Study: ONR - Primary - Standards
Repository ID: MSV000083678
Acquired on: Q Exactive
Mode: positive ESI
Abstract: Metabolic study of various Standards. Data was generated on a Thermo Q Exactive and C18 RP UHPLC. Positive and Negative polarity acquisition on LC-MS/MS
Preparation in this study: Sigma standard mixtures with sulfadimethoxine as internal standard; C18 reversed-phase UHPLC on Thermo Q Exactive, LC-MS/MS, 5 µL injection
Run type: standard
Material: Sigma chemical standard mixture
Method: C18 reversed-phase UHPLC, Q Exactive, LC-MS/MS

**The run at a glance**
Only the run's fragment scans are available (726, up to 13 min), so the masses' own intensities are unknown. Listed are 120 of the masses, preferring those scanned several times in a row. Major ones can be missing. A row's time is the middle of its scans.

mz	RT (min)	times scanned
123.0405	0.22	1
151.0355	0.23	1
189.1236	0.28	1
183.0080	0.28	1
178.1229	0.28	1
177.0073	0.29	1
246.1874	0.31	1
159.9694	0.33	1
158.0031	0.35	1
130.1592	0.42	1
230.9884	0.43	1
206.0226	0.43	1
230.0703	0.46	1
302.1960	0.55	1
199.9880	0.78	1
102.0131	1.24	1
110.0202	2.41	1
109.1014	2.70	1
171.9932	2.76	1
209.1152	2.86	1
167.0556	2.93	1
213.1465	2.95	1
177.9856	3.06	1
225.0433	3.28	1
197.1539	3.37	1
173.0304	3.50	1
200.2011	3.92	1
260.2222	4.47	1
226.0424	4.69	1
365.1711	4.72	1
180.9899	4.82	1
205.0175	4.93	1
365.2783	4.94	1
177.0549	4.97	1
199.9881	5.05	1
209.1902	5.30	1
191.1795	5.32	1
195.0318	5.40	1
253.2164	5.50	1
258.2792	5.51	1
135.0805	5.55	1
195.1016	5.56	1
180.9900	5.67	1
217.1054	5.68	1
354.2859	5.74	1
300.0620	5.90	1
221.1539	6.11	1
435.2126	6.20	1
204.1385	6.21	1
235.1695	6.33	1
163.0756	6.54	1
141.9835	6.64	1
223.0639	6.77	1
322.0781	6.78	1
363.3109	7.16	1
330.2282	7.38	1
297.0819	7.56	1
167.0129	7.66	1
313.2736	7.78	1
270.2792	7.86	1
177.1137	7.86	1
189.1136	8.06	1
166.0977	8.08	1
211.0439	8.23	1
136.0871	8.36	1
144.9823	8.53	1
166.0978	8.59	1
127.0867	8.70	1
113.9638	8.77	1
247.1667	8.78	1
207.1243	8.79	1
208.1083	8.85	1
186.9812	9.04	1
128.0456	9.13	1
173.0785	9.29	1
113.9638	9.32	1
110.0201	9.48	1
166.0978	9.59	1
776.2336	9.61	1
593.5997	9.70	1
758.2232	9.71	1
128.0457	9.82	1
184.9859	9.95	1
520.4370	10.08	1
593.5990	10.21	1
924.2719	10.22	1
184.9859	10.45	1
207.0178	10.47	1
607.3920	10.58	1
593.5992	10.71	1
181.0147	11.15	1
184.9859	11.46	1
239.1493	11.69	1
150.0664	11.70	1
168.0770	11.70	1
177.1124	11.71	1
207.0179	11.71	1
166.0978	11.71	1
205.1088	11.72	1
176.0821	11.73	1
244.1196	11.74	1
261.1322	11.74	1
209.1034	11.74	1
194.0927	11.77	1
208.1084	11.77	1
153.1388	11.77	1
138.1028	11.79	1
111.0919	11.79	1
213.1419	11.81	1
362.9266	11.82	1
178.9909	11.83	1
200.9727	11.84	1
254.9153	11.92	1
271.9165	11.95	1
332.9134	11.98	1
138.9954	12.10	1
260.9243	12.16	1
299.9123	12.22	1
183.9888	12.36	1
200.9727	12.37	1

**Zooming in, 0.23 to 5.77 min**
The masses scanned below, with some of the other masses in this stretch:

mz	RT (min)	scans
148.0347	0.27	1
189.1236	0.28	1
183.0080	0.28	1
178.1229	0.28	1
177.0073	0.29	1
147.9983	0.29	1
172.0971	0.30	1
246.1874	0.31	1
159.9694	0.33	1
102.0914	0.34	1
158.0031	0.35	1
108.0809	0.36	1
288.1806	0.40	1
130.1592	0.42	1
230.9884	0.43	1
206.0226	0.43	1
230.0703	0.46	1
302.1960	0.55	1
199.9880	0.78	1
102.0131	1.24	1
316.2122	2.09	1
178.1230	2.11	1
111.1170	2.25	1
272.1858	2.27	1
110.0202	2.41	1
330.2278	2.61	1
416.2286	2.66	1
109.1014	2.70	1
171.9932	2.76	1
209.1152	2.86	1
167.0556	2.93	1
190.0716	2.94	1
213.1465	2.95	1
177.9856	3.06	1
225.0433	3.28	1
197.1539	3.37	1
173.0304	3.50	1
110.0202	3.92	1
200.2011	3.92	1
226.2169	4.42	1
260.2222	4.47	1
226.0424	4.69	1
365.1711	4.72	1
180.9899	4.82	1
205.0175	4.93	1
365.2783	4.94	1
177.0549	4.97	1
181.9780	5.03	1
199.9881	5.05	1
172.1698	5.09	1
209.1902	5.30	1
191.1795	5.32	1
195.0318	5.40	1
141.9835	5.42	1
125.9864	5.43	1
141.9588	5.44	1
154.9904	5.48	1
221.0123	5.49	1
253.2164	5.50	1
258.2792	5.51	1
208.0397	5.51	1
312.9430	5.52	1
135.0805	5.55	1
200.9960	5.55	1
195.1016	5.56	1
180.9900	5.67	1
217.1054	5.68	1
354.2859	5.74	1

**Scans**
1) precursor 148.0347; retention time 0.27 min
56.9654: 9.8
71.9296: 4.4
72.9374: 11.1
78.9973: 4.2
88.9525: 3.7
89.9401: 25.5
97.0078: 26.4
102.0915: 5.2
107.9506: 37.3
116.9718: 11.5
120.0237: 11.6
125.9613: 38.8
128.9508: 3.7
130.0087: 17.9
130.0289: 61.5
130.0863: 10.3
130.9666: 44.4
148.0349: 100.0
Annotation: Not annotated.

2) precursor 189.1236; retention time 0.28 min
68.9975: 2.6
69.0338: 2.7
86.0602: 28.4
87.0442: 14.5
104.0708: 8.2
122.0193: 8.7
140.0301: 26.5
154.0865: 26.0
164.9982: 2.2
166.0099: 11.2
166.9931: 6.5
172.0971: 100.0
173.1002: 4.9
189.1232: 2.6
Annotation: Likely formula C8H16N2O3 ([M+H]+, ion C8H17N2O3+). Class: Carboxylic acids and derivatives.
Annotated peaks: 86.0602 C4H8NO+ | 87.0442 C4H7O2+ | 104.0708 C4H10NO2+ | 154.0865 C8H12NO2+ | 172.0971 C8H14NO3+ | 189.1232 C8H17N2O3+ precursor
Chance of each structure for C8H16N2O3 [M+H]+: 4-(4-aminobutanoylamino)butanoic acid, NCCCC(=O)NCCCC(=O)O (45%) | CC(CC(N)=O)NC(C)(C)C(=O)O (7%) | none of these (48%)

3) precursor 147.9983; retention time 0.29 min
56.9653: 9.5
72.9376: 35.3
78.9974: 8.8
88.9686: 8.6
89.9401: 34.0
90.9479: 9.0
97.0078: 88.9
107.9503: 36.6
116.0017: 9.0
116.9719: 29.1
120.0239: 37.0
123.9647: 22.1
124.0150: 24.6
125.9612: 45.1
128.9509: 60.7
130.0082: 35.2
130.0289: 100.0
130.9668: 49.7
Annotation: Likely inorganic or metal-containing ion.

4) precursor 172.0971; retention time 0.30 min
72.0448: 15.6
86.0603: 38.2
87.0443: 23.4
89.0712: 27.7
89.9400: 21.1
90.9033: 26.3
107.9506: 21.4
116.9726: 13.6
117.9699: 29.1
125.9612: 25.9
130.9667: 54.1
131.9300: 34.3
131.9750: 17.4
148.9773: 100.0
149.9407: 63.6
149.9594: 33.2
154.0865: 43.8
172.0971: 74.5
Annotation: Appears at about the same time as scan 2, and together they fit one molecule, C8H16N2O3, as [M+H]+ there and [M+H-NH3]+ here. So this ion is probably C8H14NO3+.

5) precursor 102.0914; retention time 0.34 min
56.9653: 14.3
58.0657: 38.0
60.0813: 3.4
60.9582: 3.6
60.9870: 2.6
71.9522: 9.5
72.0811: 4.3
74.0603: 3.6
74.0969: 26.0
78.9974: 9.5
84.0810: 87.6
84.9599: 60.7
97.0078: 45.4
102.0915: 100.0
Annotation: Composition C5H12NO+; not identified further. Possibly formed in the source.
Annotated peaks: 58.0657 C3H8N+ | 72.0811 C4H10N+ | 74.0603 C3H8NO+ | 74.0969 C4H12N+ | 84.0810 C5H10N+ | 102.0915 C5H12NO+ precursor

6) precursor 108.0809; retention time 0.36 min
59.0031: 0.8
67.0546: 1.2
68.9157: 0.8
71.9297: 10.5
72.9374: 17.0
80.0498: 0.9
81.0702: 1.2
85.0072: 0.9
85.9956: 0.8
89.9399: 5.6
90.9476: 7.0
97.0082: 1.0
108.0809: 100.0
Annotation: Best ion formula, uncertain: C7H10N+. Possibly formed in the source.

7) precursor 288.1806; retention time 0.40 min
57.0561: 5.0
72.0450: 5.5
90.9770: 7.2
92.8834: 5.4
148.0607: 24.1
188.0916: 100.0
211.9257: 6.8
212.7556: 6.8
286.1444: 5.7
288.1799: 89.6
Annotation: Tentative formulas, best first: C14H26NO5+, score 0.63. Top candidate: [M+H]+ of C14H25NO5. If C14H26NO5+: assigned product ions: 188.0916 C8H14NO4+, 148.0607 C5H10NO4+, 72.0450 C3H6NO+.

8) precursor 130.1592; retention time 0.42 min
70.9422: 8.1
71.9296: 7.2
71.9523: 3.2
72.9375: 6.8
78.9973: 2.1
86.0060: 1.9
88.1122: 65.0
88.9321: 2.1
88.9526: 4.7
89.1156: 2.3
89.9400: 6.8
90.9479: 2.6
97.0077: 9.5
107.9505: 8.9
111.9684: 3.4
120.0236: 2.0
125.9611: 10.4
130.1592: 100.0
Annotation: Composition C8H20N+; not identified further. Class: Organonitrogen compounds.
Annotated peaks: 88.1122 C5H14N+ | 130.1592 C8H20N+ precursor

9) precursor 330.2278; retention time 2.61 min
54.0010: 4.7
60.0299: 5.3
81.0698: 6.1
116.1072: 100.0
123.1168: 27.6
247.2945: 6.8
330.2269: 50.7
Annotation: Likely formula C17H31NO5 ([M+H]+, ion C17H32NO5+). Class: Fatty Acyls.
Annotated peaks: 81.0698 C6H9+ | 116.1072 C6H14NO+ | 123.1168 C9H15+ | 330.2269 C17H32NO5+ precursor
Chance of each structure for C17H31NO5 [M+H]+: COCCN1C(C)(C)CC(OC(=O)CCCC(=O)O)CC1(C)C (in silico) (9%) | COCCN1C(C)(C)CC(OC(=O)CCC(=O)OC)CC1(C)C (in silico) (6%) | none of these (85%)

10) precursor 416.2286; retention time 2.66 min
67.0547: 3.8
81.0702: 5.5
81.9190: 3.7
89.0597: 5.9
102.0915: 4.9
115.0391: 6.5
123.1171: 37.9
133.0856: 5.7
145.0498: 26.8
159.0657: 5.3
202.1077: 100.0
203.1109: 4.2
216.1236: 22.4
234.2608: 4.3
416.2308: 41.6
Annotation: Likely formula C20H33NO8 ([M+H]+, ion C20H34NO8+).
Annotated peaks: 81.0702 C6H9+ | 89.0597 C4H9O2+ | 102.0915 C5H12NO+ | 115.0391 C5H7O3+ | 123.1171 C9H15+ | 133.0856 C6H13O3+ | 145.0498 C6H9O4+ | 159.0657 C7H11O4+ | 202.1077 C9H16NO4+ | 216.1236 C10H18NO4+ | 416.2308 C20H34NO8+ precursor

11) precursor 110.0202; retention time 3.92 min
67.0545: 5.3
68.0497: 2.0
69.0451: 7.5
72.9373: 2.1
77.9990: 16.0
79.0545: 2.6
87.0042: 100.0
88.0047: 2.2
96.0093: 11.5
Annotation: Unknown.

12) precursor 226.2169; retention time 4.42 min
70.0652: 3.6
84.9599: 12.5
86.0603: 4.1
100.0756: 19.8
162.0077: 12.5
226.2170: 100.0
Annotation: Composition C14H28NO+; not identified further. Another ion of the same compound would help confirm this.
Annotated peaks: 70.0652 C4H8N+ | 86.0603 C4H8NO+ | 100.0756 C5H10NO+ | 226.2170 C14H28NO+ precursor

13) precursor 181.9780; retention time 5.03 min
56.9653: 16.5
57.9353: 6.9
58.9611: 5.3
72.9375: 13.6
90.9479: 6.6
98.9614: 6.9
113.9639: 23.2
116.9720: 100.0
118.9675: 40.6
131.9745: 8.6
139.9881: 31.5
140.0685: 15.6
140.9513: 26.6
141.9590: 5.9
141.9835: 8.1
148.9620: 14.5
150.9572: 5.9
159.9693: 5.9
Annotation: Likely inorganic or metal-containing ion.

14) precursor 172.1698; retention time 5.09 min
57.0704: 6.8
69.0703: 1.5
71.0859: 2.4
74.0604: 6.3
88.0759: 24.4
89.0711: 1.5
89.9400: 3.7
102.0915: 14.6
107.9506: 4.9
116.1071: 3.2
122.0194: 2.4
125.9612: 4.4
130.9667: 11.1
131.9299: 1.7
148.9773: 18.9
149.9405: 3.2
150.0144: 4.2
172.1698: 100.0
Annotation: Likely formula C10H21NO ([M+H]+, ion C10H22NO+).
Annotated peaks: 57.0704 C4H9+ | 69.0703 C5H9+ | 71.0859 C5H11+ | 74.0604 C3H8NO+ | 88.0759 C4H10NO+ | 102.0915 C5H12NO+ | 116.1071 C6H14NO+ | 172.1698 C10H22NO+ precursor
Chance of each structure for C10H21NO [M+H]+: Decanamide, CCCCCCCCCC(N)=O (48%) | none of these (52%)

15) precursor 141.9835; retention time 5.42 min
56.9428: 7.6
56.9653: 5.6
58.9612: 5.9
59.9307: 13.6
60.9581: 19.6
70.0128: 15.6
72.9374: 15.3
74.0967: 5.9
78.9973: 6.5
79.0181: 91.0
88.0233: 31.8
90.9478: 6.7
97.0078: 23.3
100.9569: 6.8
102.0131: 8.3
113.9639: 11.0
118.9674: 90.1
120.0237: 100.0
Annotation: Not annotated.

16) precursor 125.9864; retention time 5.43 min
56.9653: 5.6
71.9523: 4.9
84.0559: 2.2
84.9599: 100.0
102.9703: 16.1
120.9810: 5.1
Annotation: Probably not a sample metabolite as such: calcium adduct ion, CaC3H4NO2+.

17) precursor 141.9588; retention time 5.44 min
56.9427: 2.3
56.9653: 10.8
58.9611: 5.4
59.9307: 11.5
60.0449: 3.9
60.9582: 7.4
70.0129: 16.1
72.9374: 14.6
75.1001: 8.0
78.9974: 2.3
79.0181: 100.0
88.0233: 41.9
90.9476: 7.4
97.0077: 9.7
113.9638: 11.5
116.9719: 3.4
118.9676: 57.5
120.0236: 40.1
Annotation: Likely inorganic or metal-containing ion.

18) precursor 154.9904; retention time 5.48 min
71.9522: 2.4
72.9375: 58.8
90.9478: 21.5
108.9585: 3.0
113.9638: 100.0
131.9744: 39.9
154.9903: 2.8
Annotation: Likely inorganic or metal-containing ion.

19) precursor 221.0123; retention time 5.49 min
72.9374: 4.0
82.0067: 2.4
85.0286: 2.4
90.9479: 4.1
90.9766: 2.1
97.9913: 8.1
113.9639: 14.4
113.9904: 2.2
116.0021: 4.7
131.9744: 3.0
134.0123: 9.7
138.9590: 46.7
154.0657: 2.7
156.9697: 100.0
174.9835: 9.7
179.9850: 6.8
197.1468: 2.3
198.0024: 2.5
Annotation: Likely inorganic or metal-containing ion.

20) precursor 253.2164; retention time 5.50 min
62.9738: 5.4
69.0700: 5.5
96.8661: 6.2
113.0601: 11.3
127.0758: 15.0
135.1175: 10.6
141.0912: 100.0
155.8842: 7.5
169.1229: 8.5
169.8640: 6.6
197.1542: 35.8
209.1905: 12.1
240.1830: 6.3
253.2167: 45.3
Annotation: Composition C16H29O2+; not identified further.
Annotated peaks: 69.0700 C5H9+ | 113.0601 C6H9O2+ | 127.0758 C7H11O2+ | 135.1175 C10H15+ | 141.0912 C8H13O2+ | 169.1229 C10H17O2+ | 197.1542 C12H21O2+ | 209.1905 C14H25O+ | 253.2167 C16H29O2+ precursor

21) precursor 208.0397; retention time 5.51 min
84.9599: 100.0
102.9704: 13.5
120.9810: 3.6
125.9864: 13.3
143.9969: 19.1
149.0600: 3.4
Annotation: Probably not a sample metabolite as such: calcium adduct ion, CaC7H10N3O2+.

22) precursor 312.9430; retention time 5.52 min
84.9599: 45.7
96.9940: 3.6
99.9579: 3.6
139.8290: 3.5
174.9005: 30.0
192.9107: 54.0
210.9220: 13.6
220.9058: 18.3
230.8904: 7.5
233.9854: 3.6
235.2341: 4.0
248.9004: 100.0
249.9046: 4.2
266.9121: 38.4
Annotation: Likely inorganic or metal-containing ion.

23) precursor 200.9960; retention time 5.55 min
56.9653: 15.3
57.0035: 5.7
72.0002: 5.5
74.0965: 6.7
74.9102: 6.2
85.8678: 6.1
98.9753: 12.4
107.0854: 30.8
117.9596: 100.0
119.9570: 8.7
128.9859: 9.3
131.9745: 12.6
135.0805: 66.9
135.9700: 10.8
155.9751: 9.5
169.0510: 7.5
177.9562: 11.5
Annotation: Likely inorganic or metal-containing ion.

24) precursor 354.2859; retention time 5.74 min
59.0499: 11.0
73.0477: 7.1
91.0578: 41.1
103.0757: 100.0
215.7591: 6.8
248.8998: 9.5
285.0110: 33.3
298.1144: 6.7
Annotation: Best ion formula, uncertain: C17H40NO6+. The call may need more than this one scan.
Annotated peaks: 59.0499 C3H7O+ | 103.0757 C5H11O2+
Chance of each structure for C17H36O6 [M+NH4]+: CCCCOCCOCCOCOCCOCCOCCCC (15%) | none of these (85%)

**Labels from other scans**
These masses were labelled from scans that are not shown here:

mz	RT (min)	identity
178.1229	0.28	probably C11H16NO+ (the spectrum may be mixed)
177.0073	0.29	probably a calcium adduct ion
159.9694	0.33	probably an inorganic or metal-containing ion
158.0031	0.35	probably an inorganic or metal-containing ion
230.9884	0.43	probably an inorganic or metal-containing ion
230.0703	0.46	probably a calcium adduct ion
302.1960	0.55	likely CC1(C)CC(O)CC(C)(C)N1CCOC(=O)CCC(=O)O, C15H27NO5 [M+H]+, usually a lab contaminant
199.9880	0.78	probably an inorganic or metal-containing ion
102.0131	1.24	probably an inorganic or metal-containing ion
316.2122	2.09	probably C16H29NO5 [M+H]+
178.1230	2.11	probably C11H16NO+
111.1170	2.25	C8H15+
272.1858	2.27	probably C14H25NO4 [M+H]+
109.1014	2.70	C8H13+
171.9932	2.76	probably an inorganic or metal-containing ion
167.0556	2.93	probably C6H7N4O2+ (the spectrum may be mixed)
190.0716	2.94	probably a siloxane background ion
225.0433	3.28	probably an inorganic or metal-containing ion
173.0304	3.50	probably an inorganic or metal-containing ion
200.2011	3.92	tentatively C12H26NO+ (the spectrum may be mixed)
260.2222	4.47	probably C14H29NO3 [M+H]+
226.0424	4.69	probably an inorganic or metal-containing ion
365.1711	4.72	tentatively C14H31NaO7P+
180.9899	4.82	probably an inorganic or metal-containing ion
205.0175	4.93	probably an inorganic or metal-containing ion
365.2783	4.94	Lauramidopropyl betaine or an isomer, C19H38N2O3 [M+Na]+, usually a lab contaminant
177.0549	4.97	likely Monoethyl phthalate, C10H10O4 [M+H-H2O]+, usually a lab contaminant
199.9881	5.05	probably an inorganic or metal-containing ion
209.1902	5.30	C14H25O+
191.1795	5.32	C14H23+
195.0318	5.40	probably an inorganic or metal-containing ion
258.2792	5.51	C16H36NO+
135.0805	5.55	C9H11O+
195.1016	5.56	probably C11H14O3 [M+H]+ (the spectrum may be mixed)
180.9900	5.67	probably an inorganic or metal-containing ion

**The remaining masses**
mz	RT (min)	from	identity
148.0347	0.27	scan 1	unlabelled
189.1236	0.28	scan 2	probably C8H16N2O3 [M+H]+
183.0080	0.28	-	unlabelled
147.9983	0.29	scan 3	probably an inorganic or metal-containing ion
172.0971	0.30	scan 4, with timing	probably [M+H-NH3]+ of the molecule that gives 189.1236 (C8H16N2O3)
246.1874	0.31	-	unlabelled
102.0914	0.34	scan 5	C5H12NO+
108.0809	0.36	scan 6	tentatively C7H10N+
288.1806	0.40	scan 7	unlabelled
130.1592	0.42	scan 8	C8H20N+
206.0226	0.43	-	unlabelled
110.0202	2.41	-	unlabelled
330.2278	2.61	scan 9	probably C17H31NO5 [M+H]+
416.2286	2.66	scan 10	probably C20H33NO8 [M+H]+
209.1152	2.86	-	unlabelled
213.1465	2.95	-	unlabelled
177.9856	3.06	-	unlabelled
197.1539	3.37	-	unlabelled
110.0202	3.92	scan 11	unlabelled
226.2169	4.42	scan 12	probably C14H28NO+
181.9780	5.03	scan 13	probably an inorganic or metal-containing ion
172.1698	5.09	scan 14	probably C10H21NO [M+H]+
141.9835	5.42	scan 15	unlabelled
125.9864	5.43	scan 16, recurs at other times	probably a calcium adduct ion (perhaps background, or a peak's tail)
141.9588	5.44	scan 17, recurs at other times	probably an inorganic or metal-containing ion (perhaps background, or a peak's tail)
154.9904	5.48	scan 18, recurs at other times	probably an inorganic or metal-containing ion (perhaps background, or a peak's tail)
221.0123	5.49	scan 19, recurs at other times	probably an inorganic or metal-containing ion (perhaps background, or a peak's tail)
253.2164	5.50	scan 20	C16H29O2+
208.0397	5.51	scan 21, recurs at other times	probably a calcium adduct ion (perhaps background, or a peak's tail)
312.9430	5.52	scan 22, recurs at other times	probably an inorganic or metal-containing ion (perhaps background, or a peak's tail)
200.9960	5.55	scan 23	probably an inorganic or metal-containing ion
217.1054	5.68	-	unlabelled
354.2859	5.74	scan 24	tentatively C17H40NO6+

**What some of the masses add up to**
- At 0.28 min, 2 masses probably come from one molecule, C8H16N2O3: 189.1236 [M+H]+ and 172.0971 [M+H-NH3]+.